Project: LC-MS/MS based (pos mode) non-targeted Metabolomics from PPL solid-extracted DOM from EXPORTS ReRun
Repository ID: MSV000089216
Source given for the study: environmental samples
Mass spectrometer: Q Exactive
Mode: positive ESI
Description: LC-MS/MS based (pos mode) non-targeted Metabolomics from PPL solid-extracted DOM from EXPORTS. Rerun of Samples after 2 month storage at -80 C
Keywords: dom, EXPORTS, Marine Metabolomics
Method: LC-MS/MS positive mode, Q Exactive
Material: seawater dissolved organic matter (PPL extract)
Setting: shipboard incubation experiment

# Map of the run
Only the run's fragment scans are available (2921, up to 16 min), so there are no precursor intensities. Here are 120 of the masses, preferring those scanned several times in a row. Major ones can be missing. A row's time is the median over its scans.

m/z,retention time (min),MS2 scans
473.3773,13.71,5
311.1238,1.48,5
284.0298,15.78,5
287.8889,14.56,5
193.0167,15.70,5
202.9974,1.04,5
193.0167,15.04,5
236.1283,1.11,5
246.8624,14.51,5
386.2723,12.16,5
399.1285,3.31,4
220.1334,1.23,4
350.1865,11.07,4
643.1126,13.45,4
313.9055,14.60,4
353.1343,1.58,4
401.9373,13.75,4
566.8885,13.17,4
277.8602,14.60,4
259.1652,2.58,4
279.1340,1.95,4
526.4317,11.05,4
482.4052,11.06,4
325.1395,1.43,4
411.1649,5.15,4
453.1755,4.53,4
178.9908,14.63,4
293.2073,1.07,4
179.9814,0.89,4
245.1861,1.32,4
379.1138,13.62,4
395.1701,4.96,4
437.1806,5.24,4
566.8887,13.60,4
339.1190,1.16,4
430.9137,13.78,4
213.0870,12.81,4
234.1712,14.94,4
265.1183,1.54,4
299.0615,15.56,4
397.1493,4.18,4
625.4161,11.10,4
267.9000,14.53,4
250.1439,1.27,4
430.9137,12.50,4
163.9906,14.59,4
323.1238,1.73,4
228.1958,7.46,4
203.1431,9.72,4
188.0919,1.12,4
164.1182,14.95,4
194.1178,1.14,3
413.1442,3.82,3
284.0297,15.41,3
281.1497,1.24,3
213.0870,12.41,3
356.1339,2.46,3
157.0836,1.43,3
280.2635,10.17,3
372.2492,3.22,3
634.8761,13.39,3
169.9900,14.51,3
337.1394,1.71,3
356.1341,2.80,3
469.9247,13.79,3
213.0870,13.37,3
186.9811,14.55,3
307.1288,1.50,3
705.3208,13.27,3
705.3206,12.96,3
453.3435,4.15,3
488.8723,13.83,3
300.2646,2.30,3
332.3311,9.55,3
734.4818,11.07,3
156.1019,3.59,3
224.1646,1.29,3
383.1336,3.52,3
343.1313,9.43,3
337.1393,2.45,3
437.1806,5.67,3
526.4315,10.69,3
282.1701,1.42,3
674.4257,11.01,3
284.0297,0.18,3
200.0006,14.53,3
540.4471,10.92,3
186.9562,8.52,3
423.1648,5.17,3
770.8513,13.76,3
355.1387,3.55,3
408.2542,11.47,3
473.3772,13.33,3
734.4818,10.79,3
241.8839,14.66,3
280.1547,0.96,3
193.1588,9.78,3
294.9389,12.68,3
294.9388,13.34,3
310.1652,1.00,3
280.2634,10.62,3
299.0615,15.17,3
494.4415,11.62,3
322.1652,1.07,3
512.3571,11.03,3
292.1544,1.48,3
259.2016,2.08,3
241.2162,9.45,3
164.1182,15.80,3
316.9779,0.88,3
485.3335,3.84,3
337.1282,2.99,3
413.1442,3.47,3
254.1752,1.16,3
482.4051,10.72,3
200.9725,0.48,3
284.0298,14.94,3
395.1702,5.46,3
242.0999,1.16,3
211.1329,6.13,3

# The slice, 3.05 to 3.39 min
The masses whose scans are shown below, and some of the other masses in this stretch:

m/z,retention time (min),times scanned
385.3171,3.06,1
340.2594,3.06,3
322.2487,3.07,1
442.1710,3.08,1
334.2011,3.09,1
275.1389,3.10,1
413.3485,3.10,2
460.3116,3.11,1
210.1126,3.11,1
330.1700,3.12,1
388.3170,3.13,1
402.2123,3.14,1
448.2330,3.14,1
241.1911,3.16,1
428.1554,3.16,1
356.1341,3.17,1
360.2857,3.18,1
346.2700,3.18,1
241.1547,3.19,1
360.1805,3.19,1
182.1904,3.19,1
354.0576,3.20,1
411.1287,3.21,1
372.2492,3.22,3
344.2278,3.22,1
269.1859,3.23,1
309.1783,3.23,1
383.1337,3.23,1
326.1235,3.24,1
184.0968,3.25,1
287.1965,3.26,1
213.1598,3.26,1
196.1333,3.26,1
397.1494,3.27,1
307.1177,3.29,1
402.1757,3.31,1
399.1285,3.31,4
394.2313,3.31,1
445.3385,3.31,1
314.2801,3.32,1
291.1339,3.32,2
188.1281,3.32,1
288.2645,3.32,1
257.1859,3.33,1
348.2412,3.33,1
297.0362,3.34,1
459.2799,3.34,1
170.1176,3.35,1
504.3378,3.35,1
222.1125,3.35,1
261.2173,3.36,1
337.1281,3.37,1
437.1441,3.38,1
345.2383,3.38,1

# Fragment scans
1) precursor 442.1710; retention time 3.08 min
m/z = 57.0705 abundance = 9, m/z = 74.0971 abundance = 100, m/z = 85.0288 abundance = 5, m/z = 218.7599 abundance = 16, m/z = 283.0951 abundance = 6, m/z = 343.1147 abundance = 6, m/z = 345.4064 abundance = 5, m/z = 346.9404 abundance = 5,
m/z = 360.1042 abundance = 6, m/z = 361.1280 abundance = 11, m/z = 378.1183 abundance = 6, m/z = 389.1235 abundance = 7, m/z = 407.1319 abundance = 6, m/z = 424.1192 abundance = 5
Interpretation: Ion formula probably C20H28NO10+. Another ion of the same compound would help confirm this. (p = 0.75).
Peak assignments: 389.1235 C20H21O8+ (2 H2O + NH3 lost); 378.1183 C18H20NO8+; 85.0288 C4H5O2+; 57.0705 C4H9+

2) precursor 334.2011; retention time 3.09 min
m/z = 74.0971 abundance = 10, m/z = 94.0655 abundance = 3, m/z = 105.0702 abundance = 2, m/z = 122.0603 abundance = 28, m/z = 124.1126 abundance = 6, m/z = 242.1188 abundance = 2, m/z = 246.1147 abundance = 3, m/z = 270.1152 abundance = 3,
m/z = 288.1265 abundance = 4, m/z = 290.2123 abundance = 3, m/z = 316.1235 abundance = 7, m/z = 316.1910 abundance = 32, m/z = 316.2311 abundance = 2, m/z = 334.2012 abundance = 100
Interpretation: Likely formula C19H27NO4 ([M+H]+, ion C19H28NO4+). (p = 0.73).
Peak assignments: 334.2012 C19H28NO4+ precursor; 316.1910 C19H26NO3+ (H2O lost); 290.2123 C18H28NO2+ (CO2 lost); 124.1126 C8H14N+; 122.0603 C7H8NO+; 105.0702 C8H9+; 94.0655 C6H8N+; 74.0971 C4H12N+

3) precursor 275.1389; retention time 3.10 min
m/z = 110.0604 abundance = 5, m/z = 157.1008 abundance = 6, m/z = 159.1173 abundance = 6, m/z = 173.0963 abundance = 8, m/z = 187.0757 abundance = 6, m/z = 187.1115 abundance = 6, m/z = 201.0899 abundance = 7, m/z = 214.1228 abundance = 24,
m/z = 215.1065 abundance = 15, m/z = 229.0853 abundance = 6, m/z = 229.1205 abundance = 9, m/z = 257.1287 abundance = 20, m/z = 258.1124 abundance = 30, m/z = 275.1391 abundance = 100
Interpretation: Ion formula C15H19N2O3+; adduct and structure open. (p = 0.97).
Peak assignments: 275.1391 C15H19N2O3+ precursor; 258.1124 C15H16NO3+ (NH3 lost); 257.1287 C15H17N2O2+ (H2O lost); 215.1065 C14H15O2+ (CH4N2O lost); 214.1228 C14H16NO+ (CH3NO2 lost); 187.1115 C13H15O+ (C2H4N2O2 lost); 187.0757 C12H11O2+ (C3H8N2O lost); 173.0963 C12H13O+; 159.1173 C12H15+; 157.1008 C12H13+; 110.0604 C6H8NO+

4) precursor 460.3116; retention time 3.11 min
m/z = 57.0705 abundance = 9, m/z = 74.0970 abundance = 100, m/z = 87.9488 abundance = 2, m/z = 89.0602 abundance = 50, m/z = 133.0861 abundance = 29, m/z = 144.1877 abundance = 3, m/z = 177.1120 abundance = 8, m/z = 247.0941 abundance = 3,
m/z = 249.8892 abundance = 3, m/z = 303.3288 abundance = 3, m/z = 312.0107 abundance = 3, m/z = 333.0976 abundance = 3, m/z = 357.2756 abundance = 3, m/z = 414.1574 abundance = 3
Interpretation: Ion formula probably C20H46NO10+. (p = 0.57).
Peak assignments: 177.1120 C8H17O4+; 133.0861 C6H13O3+; 89.0602 C4H9O2+; 57.0705 C4H9+

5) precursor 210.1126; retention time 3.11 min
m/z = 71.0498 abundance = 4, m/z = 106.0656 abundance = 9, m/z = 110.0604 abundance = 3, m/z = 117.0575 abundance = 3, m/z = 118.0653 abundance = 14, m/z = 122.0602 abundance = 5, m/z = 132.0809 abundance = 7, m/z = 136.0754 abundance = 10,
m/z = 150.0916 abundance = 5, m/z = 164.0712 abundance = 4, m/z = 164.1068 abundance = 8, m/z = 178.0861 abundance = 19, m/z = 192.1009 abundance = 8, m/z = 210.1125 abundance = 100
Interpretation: Likely formula C11H15NO3 ([M+H]+, ion C11H16NO3+). (p = 0.71).
Peak assignments: 210.1125 C11H16NO3+ precursor; 178.0861 C10H12NO2+ (CH4O lost); 164.1068 C10H14NO+ (CH2O2 lost); 164.0712 C9H10NO2+ (C2H6O lost); 150.0916 C9H12NO+ (C2H4O2 lost); 136.0754 C8H10NO+ (C3H6O2 lost); 132.0809 C9H10N+ (C2H6O3 lost); 122.0602 C7H8NO+ (C4H8O2 lost); 118.0653 C8H8N+ (C3H8O3 lost); 117.0575 C8H7N+•; 110.0604 C6H8NO+; 106.0656 C7H8N+; 71.0498 C4H7O+
Candidates for C11H15NO3 [M+H]+, with the chance of each: methyl 5-(1-oxidopyridin-1-ium-3-yl)pentanoate, COC(=O)CCCCc1ccc[n+]([O-])c1, p=30%; other, p=70%

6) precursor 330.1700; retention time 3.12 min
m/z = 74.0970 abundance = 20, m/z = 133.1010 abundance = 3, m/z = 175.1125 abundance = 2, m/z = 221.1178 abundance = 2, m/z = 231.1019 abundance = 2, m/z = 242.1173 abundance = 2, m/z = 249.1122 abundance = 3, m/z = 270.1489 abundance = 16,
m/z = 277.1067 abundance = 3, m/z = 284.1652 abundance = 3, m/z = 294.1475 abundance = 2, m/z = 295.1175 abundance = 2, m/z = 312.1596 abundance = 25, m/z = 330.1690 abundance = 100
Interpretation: Ion formula C19H24NO4+; adduct and structure open. (p = 1.00).
Peak assignments: 330.1690 C19H24NO4+ precursor; 312.1596 C19H22NO3+ (H2O lost); 284.1652 C18H22NO2+ (CH2O2 lost); 270.1489 C17H20NO2+ (C2H4O2 lost); 249.1122 C14H17O4+ (C5H7N lost); 242.1173 C15H16NO2+ (C4H8O2 lost); 231.1019 C14H15O3+ (C5H9NO lost); 221.1178 C13H17O3+; 175.1125 C12H15O+; 133.1010 C10H13+; 74.0970 C4H12N+

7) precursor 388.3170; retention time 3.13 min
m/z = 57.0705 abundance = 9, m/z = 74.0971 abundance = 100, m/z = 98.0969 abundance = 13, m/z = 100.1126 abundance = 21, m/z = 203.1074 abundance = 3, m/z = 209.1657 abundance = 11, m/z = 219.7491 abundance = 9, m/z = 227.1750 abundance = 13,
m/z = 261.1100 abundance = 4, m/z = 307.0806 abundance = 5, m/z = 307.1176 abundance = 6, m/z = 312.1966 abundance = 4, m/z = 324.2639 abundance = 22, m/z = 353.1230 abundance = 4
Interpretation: Ion formula probably C20H42N3O4+. (p = 0.57).
Peak assignments: 209.1657 C12H21N2O+; 100.1126 C6H14N+; 98.0969 C6H12N+; 74.0971 C4H12N+; 57.0705 C4H9+

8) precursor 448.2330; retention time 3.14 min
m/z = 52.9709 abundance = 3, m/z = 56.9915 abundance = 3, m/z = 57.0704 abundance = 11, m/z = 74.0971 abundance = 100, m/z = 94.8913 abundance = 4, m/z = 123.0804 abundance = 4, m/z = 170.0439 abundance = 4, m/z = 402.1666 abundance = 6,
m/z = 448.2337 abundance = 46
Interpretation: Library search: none. Ranked ion formulas (unconfirmed): C24H34NO7+ 0.52. If C24H34NO7+: fragment formulas: 123.0804 C8H11O+, 57.0704 C4H9+.

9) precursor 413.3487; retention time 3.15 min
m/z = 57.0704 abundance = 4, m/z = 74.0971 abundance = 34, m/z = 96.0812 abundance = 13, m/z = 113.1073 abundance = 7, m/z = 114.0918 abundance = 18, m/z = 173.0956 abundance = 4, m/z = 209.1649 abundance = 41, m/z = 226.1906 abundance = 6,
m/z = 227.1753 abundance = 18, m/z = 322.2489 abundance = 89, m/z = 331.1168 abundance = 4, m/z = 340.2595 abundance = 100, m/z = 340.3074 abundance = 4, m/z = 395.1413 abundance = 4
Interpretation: Likely formula C22H44N4O3 ([M+H]+, ion C22H45N4O3+). This scan alone may not settle the call. (p = 0.88).
Peak assignments: 340.2595 C18H34N3O3+ (C4H11N lost); 227.1753 C12H23N2O2+; 209.1649 C12H21N2O+; 114.0918 C6H12NO+; 113.1073 C6H13N2+; 96.0812 C6H10N+; 74.0971 C4H12N+; 57.0704 C4H9+

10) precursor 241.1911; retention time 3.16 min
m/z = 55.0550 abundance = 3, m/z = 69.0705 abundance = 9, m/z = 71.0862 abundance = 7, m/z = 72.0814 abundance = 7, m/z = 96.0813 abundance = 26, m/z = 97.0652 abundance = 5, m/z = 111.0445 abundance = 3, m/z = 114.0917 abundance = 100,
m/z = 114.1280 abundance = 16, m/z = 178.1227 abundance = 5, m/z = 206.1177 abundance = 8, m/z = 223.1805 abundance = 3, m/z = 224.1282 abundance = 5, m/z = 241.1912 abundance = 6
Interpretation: Ion formula probably C13H25N2O2+. (p = 0.66).
Peak assignments: 241.1912 C13H25N2O2+ precursor; 178.1227 C11H16NO+; 114.1280 C7H16N+; 114.0917 C6H12NO+; 97.0652 C6H9O+; 96.0813 C6H10N+; 72.0814 C4H10N+; 71.0862 C5H11+; 69.0705 C5H9+

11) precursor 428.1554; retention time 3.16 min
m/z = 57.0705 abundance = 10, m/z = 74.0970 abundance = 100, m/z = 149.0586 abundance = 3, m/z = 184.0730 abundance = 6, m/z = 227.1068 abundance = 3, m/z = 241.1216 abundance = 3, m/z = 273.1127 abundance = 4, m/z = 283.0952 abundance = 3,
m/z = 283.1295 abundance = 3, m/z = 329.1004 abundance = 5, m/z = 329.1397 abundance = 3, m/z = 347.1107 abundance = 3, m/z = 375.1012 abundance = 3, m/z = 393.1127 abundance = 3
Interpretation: Ion formula probably C19H26NO10+. Another ion of the same compound would help confirm this. (p = 0.85).
Peak assignments: 273.1127 C16H17O4+; 57.0705 C4H9+

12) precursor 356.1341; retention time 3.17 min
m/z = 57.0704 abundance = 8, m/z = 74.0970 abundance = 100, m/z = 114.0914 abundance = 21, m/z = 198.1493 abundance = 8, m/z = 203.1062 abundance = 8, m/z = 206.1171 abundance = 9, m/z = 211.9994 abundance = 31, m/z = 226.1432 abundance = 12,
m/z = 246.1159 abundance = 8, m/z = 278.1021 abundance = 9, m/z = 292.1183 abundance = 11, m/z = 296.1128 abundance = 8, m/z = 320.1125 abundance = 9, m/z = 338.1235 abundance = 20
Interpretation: Ion formula probably C16H22NO8+. (p = 0.87).
Peak assignments: 338.1235 C16H20NO7+ (H2O lost); 296.1128 C14H18NO6+ (C2H4O2 lost); 292.1183 C15H18NO5+ (CH2O2 + H2O lost); 278.1021 C14H16NO5+ (C2H6O3 lost); 114.0914 C6H12NO+; 74.0970 C4H12N+; 57.0704 C4H9+

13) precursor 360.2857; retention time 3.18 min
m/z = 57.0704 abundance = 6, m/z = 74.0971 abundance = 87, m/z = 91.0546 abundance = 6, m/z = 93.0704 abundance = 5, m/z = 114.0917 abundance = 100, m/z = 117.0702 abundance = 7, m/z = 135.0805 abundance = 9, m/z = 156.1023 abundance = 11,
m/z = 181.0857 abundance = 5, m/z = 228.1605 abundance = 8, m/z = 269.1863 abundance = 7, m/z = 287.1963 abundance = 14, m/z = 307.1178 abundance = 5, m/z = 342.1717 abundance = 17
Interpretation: Likely formula C18H34N2O4 ([M+NH4]+, ion C18H38N3O4+). (p = 0.84).
Peak assignments: 228.1605 C12H22NO3+; 181.0857 C10H13O3+; 156.1023 C8H14NO2+; 135.0805 C9H11O+; 117.0702 C9H9+; 114.0917 C6H12NO+; 93.0704 C7H9+; 91.0546 C7H7+; 74.0971 C4H12N+; 57.0704 C4H9+

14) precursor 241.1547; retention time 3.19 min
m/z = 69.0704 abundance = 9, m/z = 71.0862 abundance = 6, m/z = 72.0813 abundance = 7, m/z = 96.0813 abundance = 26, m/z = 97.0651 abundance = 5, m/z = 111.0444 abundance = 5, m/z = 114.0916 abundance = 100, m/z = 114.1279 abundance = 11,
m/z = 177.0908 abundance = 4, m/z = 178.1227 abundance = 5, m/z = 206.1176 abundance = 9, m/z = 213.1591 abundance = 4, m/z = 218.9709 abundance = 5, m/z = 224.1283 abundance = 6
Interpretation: Ion formula C12H21N2O3+; adduct and structure open. (p = 1.00).
Peak assignments: 224.1283 C12H18NO3+ (NH3 lost); 206.1176 C12H16NO2+ (H2O + NH3 lost); 178.1227 C11H16NO+ (CH5NO2 lost); 177.0908 C11H13O2+; 114.1279 C7H16N+; 114.0916 C6H12NO+; 111.0444 C6H7O2+; 97.0651 C6H9O+; 96.0813 C6H10N+; 72.0813 C4H10N+; 71.0862 C5H11+; 69.0704 C5H9+

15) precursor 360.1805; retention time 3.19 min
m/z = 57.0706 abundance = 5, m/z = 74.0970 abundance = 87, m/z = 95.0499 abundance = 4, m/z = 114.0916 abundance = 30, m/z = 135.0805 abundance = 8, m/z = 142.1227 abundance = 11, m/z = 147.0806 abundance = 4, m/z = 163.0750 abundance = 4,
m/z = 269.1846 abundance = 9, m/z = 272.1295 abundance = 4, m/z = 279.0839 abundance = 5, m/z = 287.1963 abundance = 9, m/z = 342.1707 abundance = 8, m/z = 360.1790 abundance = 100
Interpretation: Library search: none. Ranked ion formulas (unconfirmed): C20H26NO5+ 0.93. Top candidate: [M+H]+ of C20H25NO5. If C20H26NO5+: assigned ions: 342.1707 C20H24NO4+, 272.1295 C16H18NO3+, 163.0750 C10H11O2+, 147.0806 C10H11O+, 142.1227 C8H16NO+, 135.0805 C9H11O+, 114.0916 C6H12NO+, 95.0499 C6H7O+, 74.0970 C4H12N+, 57.0706 C4H9+.

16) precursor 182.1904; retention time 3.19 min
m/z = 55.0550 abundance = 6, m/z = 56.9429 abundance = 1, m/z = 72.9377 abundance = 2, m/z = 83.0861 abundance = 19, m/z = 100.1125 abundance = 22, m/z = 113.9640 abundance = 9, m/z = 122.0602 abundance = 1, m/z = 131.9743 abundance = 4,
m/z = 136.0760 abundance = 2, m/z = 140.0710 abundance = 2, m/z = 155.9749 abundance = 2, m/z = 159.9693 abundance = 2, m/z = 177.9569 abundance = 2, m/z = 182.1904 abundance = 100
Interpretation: Ion formula C12H24N+; adduct and structure open. This scan alone may not settle the call. (p = 0.98).
Peak assignments: 182.1904 C12H24N+ precursor; 100.1125 C6H14N+ (C6H10 lost); 83.0861 C6H11+ (C6H13N lost); 55.0550 C4H7+

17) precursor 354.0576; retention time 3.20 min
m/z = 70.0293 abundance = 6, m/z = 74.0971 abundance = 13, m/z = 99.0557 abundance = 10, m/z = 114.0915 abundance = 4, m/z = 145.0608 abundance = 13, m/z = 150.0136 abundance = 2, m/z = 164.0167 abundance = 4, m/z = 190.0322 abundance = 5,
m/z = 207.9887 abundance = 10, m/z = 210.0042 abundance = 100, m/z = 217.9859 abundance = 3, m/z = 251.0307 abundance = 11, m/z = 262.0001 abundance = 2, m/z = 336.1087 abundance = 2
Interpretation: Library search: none. Ranked ion formulas (unconfirmed): C14H16N3O4S2+ 0.82. Top candidate: [M+H]+ of C14H15N3O4S2. If C14H16N3O4S2+: fragments: 251.0307 C11H11N2OS2+, 210.0042 C9H8NOS2+, 207.9887 C9H6NOS2+, 190.0322 C10H8NOS+, 164.0167 C8H6NOS+, 145.0608 C5H9N2O3+, 99.0557 C4H7N2O+, 70.0293 C3H4NO+.

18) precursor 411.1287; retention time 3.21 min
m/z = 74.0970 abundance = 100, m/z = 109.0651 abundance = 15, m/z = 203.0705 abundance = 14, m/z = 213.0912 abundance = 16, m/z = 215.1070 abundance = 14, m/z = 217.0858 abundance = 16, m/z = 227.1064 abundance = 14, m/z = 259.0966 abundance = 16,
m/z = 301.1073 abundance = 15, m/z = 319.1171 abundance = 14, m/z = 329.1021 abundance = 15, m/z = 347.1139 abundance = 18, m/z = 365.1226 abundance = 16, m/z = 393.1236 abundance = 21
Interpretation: Likely formula C19H22O10 ([M+H]+, ion C19H23O10+). (p = 0.92).
Peak assignments: 347.1139 C18H19O7+ (CH2O2 + H2O lost); 329.1021 C18H17O6+; 301.1073 C17H17O5+; 259.0966 C15H15O4+; 227.1064 C15H15O2+; 217.0858 C13H13O3+; 215.1070 C14H15O2+; 213.0912 C14H13O2+; 203.0705 C12H11O3+; 109.0651 C7H9O+

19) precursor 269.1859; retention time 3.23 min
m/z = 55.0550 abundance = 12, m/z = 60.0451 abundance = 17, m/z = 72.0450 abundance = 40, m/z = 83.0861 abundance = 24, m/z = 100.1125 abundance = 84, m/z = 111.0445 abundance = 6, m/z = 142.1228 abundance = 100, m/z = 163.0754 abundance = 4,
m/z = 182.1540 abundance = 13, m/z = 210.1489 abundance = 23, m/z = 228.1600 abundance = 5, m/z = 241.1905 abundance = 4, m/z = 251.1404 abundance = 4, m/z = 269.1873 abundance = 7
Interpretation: Ion formula probably C14H25N2O3+. (p = 0.75).
Peak assignments: 269.1873 C14H25N2O3+ precursor; 228.1600 C12H22NO3+ (C2H3N lost); 210.1489 C12H20NO2+ (C2H5NO lost); 182.1540 C11H20NO+ (C3H5NO2 lost); 142.1228 C8H16NO+; 111.0445 C6H7O2+; 100.1125 C6H14N+; 83.0861 C6H11+; 72.0450 C3H6NO+; 60.0451 C2H6NO+; 55.0550 C4H7+

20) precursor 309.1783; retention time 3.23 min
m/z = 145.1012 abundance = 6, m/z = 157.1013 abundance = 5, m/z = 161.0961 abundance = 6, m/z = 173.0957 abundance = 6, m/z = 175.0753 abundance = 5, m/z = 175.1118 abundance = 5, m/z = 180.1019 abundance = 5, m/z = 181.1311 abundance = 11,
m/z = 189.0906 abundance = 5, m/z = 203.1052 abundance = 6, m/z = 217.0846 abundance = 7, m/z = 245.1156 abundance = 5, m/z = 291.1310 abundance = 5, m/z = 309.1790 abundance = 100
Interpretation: Likely formula C14H26N2O4 ([M+Na]+, ion C14H26N2NaO4+). Another ion of the same compound would help confirm this. (p = 0.76).
Peak assignments: 309.1790 C14H26N2NaO4+ precursor; 203.1052 C11H16NaO2+; 189.0906 C12H13O2+; 181.1311 C8H18N2NaO+; 180.1019 C10H14NO2+; 175.1118 C12H15O+; 175.0753 C11H11O2+; 173.0957 C12H13O+; 161.0961 C11H13O+; 157.1013 C12H13+; 145.1012 C11H13+

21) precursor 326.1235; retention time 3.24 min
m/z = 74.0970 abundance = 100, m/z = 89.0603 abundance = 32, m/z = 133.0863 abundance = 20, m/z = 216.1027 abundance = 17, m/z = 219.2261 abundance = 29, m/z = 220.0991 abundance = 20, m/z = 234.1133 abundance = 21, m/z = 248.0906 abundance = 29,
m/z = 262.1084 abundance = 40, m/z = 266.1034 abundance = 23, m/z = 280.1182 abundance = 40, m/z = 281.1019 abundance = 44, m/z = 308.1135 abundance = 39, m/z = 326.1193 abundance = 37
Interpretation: Likely formula C15H19NO7 ([M+H]+, ion C15H20NO7+). (p = 0.82).
Peak assignments: 308.1135 C15H18NO6+ (H2O lost); 281.1019 C14H17O6+ (CH3NO lost); 280.1182 C14H18NO5+ (CH2O2 lost); 266.1034 C13H16NO5+ (C2H4O2 lost); 262.1084 C14H16NO4+ (CH2O2 + H2O lost); 234.1133 C13H16NO3+ (C2H4O4 lost); 216.1027 C13H14NO2+; 133.0863 C6H13O3+; 89.0603 C4H9O2+; 74.0970 C4H12N+

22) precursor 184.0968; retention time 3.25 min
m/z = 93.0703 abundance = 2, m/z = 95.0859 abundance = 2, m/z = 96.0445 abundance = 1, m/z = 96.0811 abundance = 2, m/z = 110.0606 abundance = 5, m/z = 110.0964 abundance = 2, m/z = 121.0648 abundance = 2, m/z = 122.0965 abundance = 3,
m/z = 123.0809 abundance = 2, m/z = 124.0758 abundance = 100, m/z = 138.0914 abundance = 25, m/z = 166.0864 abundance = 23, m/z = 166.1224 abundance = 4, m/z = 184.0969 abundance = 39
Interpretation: Ion formula C9H14NO3+; adduct and structure open. (p = 1.00).
Peak assignments: 184.0969 C9H14NO3+ precursor; 166.0864 C9H12NO2+ (H2O lost); 138.0914 C8H12NO+ (CH2O2 lost); 124.0758 C7H10NO+ (C2H4O2 lost); 110.0606 C6H8NO+ (C3H6O2 lost)

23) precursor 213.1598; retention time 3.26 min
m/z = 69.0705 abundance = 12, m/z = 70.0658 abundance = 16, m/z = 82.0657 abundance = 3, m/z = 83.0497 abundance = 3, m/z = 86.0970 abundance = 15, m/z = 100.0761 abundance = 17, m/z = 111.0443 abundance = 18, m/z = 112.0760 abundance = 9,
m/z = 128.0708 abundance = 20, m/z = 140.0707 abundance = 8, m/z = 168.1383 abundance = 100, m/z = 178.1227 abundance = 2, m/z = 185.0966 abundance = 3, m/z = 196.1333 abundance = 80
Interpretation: Ion formula C11H21N2O2+; adduct and structure open. (p = 1.00).
Peak assignments: 196.1333 C11H18NO2+ (NH3 lost); 168.1383 C10H18NO+ (CH3NO lost); 140.0707 C7H10NO2+ (C4H11N lost); 128.0708 C6H10NO2+ (C5H11N lost); 112.0760 C6H10NO+; 111.0443 C6H7O2+; 100.0761 C5H10NO+; 86.0970 C5H12N+; 70.0658 C4H8N+; 69.0705 C5H9+

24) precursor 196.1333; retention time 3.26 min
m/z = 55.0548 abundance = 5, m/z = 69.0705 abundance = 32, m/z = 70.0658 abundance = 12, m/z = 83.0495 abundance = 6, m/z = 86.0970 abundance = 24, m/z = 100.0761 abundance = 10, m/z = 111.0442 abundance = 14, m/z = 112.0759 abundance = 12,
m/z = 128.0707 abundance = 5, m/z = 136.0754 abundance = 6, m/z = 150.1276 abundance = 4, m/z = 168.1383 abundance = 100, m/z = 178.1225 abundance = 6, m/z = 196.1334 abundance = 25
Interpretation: Ion formula C11H18NO2+; adduct and structure open. (p = 1.00).
Peak assignments: 196.1334 C11H18NO2+ precursor; 178.1225 C11H16NO+ (H2O lost); 168.1383 C10H18NO+ (CO lost); 150.1276 C10H16N+ (CH2O2 lost); 136.0754 C8H10NO+ (C3H8O lost); 128.0707 C6H10NO2+ (C5H8 lost); 112.0759 C6H10NO+ (C5H8O lost); 111.0442 C6H7O2+ (C5H11N lost); 100.0761 C5H10NO+ (C6H8O lost); 86.0970 C5H12N+; 83.0495 C5H7O+; 70.0658 C4H8N+; 69.0705 C5H9+; 55.0548 C4H7+

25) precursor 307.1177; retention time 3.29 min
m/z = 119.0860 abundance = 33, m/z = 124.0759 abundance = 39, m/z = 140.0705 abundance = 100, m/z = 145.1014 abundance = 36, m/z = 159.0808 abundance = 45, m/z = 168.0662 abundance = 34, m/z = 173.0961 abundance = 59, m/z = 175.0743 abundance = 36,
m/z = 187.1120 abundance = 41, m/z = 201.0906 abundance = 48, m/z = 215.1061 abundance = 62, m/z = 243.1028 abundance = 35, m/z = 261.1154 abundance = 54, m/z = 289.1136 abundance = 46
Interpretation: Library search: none. Formula: undetermined. Precursor loses CH2O2 + H2O to 243.1028. Small ions: 173.0961 C12H13O+, 168.0662 C8H10NO3+, 145.1014 C11H13+, 124.0759 C7H10NO+, 119.0860 C9H11+.

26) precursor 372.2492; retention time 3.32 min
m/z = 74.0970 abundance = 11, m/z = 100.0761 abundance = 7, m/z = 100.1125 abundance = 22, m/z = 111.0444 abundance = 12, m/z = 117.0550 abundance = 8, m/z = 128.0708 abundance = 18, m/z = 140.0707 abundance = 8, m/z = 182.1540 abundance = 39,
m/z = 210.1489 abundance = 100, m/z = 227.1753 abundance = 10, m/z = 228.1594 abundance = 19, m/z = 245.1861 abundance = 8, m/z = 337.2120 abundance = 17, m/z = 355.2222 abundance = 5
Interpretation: Ion formula C18H34N3O5+; adduct and structure open. (p = 0.99).
Peak assignments: 245.1861 C12H25N2O3+; 228.1594 C12H22NO3+; 227.1753 C12H23N2O2+; 210.1489 C12H20NO2+; 182.1540 C11H20NO+; 140.0707 C7H10NO2+; 128.0708 C6H10NO2+; 117.0550 C5H9O3+; 111.0444 C6H7O2+; 100.1125 C6H14N+; 100.0761 C5H10NO+; 74.0970 C4H12N+

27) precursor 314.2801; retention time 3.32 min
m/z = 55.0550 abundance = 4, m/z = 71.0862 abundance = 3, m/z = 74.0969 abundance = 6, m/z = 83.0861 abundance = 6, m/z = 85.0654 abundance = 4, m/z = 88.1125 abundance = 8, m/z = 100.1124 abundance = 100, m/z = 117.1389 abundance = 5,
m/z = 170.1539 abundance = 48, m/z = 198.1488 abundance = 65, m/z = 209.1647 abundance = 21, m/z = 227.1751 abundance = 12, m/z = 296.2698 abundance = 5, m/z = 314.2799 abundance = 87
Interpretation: Likely formula C17H35N3O2 ([M+H]+, ion C17H36N3O2+). (p = 0.98).
Peak assignments: 314.2799 C17H36N3O2+ precursor; 296.2698 C17H34N3O+ (H2O lost); 227.1751 C12H23N2O2+ (C5H13N lost); 198.1488 C11H20NO2+; 170.1539 C10H20NO+; 117.1389 C6H17N2+; 100.1124 C6H14N+; 88.1125 C5H14N+; 83.0861 C6H11+; 74.0969 C4H12N+; 55.0550 C4H7+
Candidates for C17H35N3O2 [M+H]+, with the chance of each: CCCCCNC(=O)CCCCC(=O)NCCCCCCN (in silico), p=20%; other, p=80%

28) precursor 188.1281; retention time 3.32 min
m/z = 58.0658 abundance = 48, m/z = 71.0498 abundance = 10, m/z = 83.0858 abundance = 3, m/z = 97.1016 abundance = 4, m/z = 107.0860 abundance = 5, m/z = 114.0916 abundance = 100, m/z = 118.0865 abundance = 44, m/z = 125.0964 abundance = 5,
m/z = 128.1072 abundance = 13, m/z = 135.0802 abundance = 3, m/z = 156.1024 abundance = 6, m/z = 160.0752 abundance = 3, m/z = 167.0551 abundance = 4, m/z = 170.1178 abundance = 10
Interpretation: Ion formula C9H18NO3+; adduct and structure open. (p = 1.00).
Peak assignments: 170.1178 C9H16NO2+ (H2O lost); 156.1024 C8H14NO2+ (CH4O lost); 128.1072 C7H14NO+ (C2H4O2 lost); 125.0964 C8H13O+ (CH5NO2 lost); 118.0865 C5H12NO2+ (C4H6O lost); 114.0916 C6H12NO+ (C3H6O2 lost); 107.0860 C8H11+; 97.1016 C7H13+ (C2H5NO3 lost); 71.0498 C4H7O+; 58.0658 C3H8N+

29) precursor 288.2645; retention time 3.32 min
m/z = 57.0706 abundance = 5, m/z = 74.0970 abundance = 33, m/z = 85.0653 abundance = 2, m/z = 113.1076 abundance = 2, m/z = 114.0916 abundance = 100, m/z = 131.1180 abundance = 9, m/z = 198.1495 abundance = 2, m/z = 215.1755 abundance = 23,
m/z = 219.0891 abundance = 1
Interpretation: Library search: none. Ranked ion formulas (unconfirmed): C15H34N3O2+ 0.78. Top candidate: [M+H]+ of C15H33N3O2. If C15H34N3O2+: fragments: 215.1755 C11H23N2O2+, 131.1180 C6H15N2O+, 114.0916 C6H12NO+, 74.0970 C4H12N+, 57.0706 C4H9+.

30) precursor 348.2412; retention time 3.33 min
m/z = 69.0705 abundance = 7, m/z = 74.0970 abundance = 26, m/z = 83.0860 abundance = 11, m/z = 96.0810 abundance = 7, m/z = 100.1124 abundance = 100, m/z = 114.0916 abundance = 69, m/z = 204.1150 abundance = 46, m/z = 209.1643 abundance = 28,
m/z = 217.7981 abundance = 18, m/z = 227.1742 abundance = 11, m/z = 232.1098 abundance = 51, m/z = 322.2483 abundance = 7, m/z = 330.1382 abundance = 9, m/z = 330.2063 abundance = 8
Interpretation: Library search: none. Formula: undetermined. Small ions: 114.0916 C6H12NO+, 100.1124 C6H14N+, 96.0810 C6H10N+, 83.0860 C6H11+, 74.0970 C4H12N+, 69.0705 C5H9+.

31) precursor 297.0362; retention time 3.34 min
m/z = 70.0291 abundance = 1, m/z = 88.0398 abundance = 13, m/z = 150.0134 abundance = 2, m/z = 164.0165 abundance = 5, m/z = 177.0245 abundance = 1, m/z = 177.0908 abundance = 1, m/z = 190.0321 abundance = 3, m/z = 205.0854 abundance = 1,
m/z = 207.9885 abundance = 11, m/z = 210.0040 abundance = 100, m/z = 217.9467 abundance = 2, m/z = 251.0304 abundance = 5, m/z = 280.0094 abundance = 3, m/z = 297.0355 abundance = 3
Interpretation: Likely formula C12H12N2O3S2 ([M+H]+, ion C12H13N2O3S2+). (p = 0.98). Class: Carboxylic acids and derivatives.
Peak assignments: 297.0355 C12H13N2O3S2+ precursor; 210.0040 C9H8NOS2+ (C3H5NO2 lost); 207.9885 C9H6NOS2+ (C3H7NO2 lost); 164.0165 C8H6NOS+; 88.0398 C3H6NO2+

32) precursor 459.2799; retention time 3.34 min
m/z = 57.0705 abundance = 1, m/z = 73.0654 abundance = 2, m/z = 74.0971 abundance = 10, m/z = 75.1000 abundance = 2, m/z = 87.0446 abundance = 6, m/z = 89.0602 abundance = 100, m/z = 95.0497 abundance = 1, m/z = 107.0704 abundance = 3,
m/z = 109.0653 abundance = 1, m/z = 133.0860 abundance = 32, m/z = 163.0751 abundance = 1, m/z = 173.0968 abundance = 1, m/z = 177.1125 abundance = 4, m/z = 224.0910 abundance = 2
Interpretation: decaethylene glycol, OCCOCCOCCOCCOCCOCCOCCOCCOCCOCCO; C20H42O11, [M+H]+. No standard was run. (p = 0.90). Class: Organooxygen compounds.
Peak assignments: 177.1125 C8H17O4+ from *CCOCCOCCOCCO; 133.0860 C6H13O3+ from *CCOCCOCCO; 89.0602 C4H9O2+ from *CCOCCO; 87.0446 C4H7O2+
Candidates for C20H42O11 [M+H]+, with the chance of each: decaethylene glycol, OCCOCCOCCOCCOCCOCCOCCOCCOCCOCCO, p=90%; other, p=10%

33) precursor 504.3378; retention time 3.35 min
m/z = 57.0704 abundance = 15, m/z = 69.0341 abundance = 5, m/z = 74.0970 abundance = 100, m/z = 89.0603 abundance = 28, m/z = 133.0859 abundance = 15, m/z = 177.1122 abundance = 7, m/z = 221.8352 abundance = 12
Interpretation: Ion formula C22H50NO11+; adduct and structure open. This scan alone may not settle the call. (p = 0.97).
Peak assignments: 177.1122 C8H17O4+; 133.0859 C6H13O3+; 89.0603 C4H9O2+; 69.0341 C4H5O+; 57.0704 C4H9+

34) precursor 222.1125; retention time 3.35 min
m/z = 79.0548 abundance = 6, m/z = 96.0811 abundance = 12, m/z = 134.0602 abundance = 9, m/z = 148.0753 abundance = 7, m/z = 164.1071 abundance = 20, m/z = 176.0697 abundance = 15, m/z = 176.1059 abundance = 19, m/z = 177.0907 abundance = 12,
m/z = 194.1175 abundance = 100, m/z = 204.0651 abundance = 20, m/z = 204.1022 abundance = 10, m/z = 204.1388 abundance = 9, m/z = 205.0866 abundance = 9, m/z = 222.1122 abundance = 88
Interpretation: Ion formula C12H16NO3+; adduct and structure open. (p = 0.99).
Peak assignments: 222.1122 C12H16NO3+ precursor; 205.0866 C12H13O3+ (NH3 lost); 204.1022 C12H14NO2+ (H2O lost); 194.1175 C11H16NO2+ (CO lost); 177.0907 C11H13O2+ (CH3NO lost); 164.1071 C10H14NO+ (C2H2O2 lost); 148.0753 C9H10NO+ (C3H6O2 lost); 134.0602 C8H8NO+ (C4H8O2 lost); 96.0811 C6H10N+; 79.0548 C6H7+

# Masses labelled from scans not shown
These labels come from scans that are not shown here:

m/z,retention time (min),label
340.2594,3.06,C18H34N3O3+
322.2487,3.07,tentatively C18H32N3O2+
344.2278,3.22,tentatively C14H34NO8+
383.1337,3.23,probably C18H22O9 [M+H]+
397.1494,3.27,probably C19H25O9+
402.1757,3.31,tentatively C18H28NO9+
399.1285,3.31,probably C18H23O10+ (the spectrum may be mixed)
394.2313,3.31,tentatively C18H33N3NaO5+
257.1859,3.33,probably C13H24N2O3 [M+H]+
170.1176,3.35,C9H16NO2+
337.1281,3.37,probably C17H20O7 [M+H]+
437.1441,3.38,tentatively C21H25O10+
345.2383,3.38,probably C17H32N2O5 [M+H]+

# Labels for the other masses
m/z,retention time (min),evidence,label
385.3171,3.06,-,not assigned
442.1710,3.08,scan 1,tentatively C20H28NO10+
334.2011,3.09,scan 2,probably C19H27NO4 [M+H]+
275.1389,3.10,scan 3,C15H19N2O3+
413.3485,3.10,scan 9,probably C22H44N4O3 [M+H]+
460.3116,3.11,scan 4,"tentatively C20H46NO10+, in a PEG-type series, so probably a contaminant"
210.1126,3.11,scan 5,probably C11H15NO3 [M+H]+
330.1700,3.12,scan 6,C19H24NO4+
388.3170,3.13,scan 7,tentatively C20H42N3O4+
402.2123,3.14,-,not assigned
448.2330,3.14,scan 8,not assigned
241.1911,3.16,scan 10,tentatively C13H25N2O2+
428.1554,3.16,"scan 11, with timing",probably [M+NH4]+ of the molecule that gives 411.1287 (C19H22O10)
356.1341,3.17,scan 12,tentatively C16H22NO8+
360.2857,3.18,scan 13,probably C18H34N2O4 [M+NH4]+
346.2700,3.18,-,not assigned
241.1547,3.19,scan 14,C12H21N2O3+
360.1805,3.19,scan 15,not assigned
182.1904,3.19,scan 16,probably C12H24N+
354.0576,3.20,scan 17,not assigned
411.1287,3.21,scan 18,probably C19H22O10 [M+H]+
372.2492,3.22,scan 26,C18H34N3O5+
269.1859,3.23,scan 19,tentatively C14H25N2O3+
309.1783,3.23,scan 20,probably C14H26N2O4 [M+Na]+
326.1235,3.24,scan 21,probably C15H19NO7 [M+H]+
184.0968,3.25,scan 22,C9H14NO3+
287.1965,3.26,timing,probably [M+H]+ of the molecule that gives 309.1783 (C14H26N2O4)
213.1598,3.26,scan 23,C11H21N2O2+
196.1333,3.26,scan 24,C11H18NO2+
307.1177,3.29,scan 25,not assigned
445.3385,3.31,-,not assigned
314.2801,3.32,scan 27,probably C17H35N3O2 [M+H]+
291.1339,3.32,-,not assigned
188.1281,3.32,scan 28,C9H18NO3+
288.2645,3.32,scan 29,not assigned
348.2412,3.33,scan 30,not assigned
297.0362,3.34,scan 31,probably C12H12N2O3S2 [M+H]+
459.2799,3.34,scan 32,"decaethylene glycol, C20H42O11 [M+H]+, usually a lab contaminant"
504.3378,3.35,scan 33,"probably C22H50NO11+, in a PEG-type series, so probably a contaminant"
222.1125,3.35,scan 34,C12H16NO3+
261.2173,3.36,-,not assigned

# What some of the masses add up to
- At 3.21 min, 2 masses probably come from one molecule, C19H22O10: 411.1287 [M+H]+ and 428.1554 [M+NH4]+.
- At 3.23 min, 2 masses probably come from one molecule, C14H26N2O4: 309.1783 [M+Na]+ and 287.1965 [M+H]+.